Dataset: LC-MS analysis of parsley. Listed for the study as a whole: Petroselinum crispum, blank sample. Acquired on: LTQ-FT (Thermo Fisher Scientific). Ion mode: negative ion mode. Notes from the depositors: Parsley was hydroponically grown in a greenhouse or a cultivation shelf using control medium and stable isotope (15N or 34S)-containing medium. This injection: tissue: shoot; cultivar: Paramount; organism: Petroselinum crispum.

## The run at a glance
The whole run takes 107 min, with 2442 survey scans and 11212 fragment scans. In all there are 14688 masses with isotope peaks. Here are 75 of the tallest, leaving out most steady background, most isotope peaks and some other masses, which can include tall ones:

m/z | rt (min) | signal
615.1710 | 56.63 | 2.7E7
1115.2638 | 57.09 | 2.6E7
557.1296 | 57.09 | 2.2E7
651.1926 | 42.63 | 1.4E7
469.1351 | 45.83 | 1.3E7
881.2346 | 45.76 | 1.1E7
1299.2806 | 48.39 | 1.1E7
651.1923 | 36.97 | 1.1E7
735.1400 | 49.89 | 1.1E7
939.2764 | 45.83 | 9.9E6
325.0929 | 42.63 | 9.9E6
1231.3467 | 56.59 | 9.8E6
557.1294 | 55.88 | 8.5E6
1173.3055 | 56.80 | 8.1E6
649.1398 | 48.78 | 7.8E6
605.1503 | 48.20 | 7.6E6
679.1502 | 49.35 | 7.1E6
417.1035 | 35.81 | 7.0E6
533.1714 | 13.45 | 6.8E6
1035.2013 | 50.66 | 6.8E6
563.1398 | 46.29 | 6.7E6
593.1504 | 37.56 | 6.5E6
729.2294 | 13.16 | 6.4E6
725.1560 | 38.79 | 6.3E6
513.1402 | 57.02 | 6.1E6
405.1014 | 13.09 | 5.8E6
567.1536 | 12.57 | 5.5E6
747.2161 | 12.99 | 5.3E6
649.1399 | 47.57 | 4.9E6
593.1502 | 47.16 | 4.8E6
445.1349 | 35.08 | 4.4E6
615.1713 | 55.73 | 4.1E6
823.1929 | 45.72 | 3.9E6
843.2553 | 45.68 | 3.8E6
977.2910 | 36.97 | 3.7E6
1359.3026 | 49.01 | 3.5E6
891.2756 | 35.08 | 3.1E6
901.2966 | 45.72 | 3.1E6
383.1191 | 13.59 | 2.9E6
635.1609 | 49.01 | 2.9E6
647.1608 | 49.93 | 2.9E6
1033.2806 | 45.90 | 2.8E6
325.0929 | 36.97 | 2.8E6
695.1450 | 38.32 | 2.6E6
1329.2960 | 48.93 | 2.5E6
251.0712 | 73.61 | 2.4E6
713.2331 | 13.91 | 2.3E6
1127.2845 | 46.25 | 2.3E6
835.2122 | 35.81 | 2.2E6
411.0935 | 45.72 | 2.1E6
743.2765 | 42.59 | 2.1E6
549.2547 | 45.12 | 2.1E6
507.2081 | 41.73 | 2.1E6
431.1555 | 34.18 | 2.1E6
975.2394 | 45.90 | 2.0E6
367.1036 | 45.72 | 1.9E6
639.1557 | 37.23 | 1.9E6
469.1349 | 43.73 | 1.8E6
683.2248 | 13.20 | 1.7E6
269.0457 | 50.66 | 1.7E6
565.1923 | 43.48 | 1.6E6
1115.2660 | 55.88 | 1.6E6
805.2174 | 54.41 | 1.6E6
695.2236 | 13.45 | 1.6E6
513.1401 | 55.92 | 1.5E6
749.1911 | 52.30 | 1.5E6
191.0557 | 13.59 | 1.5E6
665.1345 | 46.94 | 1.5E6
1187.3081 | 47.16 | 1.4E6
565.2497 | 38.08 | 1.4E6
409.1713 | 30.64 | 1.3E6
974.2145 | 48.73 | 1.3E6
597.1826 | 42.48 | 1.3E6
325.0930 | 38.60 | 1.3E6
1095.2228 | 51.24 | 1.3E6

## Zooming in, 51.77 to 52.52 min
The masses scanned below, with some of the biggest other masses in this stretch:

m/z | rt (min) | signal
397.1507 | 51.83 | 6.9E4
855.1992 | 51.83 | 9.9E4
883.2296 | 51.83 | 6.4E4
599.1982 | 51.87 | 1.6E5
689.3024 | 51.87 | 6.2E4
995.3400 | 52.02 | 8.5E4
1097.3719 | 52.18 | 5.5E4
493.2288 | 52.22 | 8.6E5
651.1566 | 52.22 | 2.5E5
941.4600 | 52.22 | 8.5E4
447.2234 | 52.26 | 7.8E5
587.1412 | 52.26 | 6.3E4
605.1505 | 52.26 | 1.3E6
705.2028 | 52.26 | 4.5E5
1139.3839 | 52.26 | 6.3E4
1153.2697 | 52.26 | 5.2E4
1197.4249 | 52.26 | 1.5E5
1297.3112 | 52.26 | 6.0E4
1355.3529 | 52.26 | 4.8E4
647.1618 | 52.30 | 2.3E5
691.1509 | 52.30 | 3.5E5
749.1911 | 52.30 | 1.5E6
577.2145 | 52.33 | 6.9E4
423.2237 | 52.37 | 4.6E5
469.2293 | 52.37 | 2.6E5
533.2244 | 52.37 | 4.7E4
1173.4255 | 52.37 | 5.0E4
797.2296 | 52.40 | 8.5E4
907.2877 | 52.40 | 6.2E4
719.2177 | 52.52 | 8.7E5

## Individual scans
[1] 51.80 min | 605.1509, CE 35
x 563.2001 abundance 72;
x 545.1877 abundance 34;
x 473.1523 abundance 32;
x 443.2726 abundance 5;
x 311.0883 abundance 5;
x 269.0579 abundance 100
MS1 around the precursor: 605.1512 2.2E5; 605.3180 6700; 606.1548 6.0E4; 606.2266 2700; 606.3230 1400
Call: Best ion formula, uncertain: C28H29O15-. This scan alone may not settle the call. Some main peaks are unassigned, so the spectrum may be mixed.

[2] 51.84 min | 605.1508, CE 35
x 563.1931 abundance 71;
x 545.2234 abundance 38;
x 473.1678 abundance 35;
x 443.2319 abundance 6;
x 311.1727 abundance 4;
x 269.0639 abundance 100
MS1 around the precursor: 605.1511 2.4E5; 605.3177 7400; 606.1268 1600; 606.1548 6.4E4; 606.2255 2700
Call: Best ion formula, uncertain: C28H29O15-. This scan alone may not settle the call. Some main peaks are unassigned, so the spectrum may be mixed.

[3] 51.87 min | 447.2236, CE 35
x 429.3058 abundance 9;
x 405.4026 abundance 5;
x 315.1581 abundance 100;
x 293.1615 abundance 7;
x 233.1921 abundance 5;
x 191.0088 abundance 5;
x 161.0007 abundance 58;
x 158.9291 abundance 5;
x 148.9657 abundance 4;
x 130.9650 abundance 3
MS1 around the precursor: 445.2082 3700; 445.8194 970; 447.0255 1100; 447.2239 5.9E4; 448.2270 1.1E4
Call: Best ion formula, uncertain: C21H35O10-. This ion alone may not settle the call.

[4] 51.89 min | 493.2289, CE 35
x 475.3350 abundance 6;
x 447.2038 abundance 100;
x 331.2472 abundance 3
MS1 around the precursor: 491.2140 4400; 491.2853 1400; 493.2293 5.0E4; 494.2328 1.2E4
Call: Best ion formula, uncertain: C22H37O12-. This scan alone may not settle the call. Some main peaks are unassigned, so the spectrum may be mixed.

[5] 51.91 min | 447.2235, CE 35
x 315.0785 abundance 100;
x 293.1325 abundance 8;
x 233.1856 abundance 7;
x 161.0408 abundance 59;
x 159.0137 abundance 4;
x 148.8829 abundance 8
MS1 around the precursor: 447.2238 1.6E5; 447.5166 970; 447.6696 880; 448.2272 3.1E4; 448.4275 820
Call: Best ion formula, uncertain: C21H35O10-. This ion alone may not settle the call. Some main peaks are unassigned, so the spectrum may be mixed.

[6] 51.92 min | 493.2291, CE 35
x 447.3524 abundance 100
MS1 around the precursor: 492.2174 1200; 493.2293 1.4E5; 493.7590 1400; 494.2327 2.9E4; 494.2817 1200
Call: Best ion formula, uncertain: C22H37O12-. This scan alone may not settle the call. Some main peaks are unassigned, so the spectrum may be mixed.

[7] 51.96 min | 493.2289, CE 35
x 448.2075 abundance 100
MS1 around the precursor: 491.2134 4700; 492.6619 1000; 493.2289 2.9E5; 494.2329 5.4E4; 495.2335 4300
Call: Best ion formula, uncertain: C22H37O12-. This scan alone may not settle the call. Some main peaks are unassigned, so the spectrum may be mixed.

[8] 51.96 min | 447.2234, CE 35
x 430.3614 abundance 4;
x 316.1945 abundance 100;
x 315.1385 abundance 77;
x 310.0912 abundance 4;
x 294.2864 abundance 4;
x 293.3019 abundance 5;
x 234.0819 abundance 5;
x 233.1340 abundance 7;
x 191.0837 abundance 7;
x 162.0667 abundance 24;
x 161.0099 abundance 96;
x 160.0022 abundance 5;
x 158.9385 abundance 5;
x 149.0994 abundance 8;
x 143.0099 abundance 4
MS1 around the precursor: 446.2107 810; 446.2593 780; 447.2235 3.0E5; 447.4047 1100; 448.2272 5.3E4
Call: Best ion formula, uncertain: C21H35O10-. This ion alone may not settle the call. Some main peaks are unassigned, so the spectrum may be mixed.

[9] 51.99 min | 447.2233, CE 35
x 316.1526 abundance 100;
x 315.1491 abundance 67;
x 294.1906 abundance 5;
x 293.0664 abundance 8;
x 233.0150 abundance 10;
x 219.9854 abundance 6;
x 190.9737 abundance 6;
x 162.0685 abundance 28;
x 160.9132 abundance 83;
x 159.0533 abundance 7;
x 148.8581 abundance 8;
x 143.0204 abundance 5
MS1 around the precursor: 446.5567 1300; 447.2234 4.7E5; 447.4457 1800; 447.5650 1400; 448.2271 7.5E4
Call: Best ion formula, uncertain: C21H35O10-. This ion alone may not settle the call. Some main peaks are unassigned, so the spectrum may be mixed.

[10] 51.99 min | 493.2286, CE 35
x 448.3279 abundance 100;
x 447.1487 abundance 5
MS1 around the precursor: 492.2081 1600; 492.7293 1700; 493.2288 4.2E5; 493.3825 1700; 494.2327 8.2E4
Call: Best ion formula, uncertain: C22H37O12-. This scan alone may not settle the call. Some main peaks are unassigned, so the spectrum may be mixed.

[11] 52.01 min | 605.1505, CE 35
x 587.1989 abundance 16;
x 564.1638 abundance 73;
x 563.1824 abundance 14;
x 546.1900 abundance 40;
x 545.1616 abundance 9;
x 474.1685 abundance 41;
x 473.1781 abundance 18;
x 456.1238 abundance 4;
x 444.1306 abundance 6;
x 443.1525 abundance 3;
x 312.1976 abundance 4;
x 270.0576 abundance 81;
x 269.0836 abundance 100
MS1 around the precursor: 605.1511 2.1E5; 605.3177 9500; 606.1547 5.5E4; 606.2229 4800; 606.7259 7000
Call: Best ion formula, uncertain: C28H29O15-. This scan alone may not settle the call.

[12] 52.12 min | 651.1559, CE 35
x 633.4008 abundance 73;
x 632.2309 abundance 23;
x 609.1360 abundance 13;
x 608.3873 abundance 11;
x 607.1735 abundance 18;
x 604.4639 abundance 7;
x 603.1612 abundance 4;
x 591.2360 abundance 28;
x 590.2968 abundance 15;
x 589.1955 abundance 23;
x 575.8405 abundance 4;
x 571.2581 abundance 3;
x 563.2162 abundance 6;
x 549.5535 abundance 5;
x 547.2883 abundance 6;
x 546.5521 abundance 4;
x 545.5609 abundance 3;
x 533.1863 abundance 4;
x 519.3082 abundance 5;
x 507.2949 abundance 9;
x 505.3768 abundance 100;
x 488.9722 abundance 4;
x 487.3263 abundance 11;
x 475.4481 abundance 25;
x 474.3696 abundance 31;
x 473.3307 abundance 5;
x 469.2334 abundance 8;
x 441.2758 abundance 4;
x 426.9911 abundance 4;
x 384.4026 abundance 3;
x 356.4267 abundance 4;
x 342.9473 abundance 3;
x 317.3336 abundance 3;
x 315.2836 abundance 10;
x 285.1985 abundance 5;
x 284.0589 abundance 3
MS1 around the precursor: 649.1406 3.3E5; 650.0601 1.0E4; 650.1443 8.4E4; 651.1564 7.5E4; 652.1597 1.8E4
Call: Best ion formula, uncertain: C29H31O17-. This scan alone may not settle the call. Some main peaks are unassigned, so the spectrum may be mixed.

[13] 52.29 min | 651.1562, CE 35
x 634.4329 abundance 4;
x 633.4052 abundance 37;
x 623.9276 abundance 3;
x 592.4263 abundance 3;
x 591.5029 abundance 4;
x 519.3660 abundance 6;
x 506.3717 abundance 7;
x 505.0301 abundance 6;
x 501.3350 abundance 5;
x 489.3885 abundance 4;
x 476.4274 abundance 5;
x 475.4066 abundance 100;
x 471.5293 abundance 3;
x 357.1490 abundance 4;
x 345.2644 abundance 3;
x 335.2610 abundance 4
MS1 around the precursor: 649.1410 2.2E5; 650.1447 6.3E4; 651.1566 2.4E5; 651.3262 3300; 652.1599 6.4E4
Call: Best ion formula, uncertain: C29H31O17-. This scan alone may not settle the call. Some main peaks are unassigned, so the spectrum may be mixed.

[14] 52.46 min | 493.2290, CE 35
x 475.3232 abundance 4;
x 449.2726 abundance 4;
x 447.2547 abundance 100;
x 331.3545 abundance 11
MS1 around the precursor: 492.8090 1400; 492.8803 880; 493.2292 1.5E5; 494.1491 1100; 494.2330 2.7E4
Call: Best ion formula, uncertain: C22H37O12-. This scan alone may not settle the call. Some main peaks are unassigned, so the spectrum may be mixed.

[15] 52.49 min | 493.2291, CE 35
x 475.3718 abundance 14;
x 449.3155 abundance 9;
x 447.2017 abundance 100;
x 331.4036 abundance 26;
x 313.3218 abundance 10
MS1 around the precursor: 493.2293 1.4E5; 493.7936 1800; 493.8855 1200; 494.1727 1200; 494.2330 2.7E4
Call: Best ion formula, uncertain: C22H37O12-. This scan alone may not settle the call. Some main peaks are unassigned, so the spectrum may be mixed.

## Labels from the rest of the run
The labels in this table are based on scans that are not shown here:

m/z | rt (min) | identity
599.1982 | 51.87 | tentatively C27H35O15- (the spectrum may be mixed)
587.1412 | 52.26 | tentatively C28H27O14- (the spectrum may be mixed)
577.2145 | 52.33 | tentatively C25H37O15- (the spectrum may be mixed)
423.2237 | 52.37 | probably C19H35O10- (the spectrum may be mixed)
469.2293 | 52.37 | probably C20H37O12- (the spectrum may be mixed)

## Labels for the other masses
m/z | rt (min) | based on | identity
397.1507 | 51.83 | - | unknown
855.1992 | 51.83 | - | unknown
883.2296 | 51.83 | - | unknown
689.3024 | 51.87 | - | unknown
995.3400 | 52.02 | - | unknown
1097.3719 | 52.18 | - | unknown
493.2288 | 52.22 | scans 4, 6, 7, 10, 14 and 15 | tentatively C22H37O12- (the spectrum may be mixed)
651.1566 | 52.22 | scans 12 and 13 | tentatively C29H31O17- (the spectrum may be mixed)
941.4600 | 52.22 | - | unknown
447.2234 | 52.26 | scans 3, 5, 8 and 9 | tentatively C21H35O10-
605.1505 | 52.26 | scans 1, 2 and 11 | tentatively C28H29O15- (the spectrum may be mixed)
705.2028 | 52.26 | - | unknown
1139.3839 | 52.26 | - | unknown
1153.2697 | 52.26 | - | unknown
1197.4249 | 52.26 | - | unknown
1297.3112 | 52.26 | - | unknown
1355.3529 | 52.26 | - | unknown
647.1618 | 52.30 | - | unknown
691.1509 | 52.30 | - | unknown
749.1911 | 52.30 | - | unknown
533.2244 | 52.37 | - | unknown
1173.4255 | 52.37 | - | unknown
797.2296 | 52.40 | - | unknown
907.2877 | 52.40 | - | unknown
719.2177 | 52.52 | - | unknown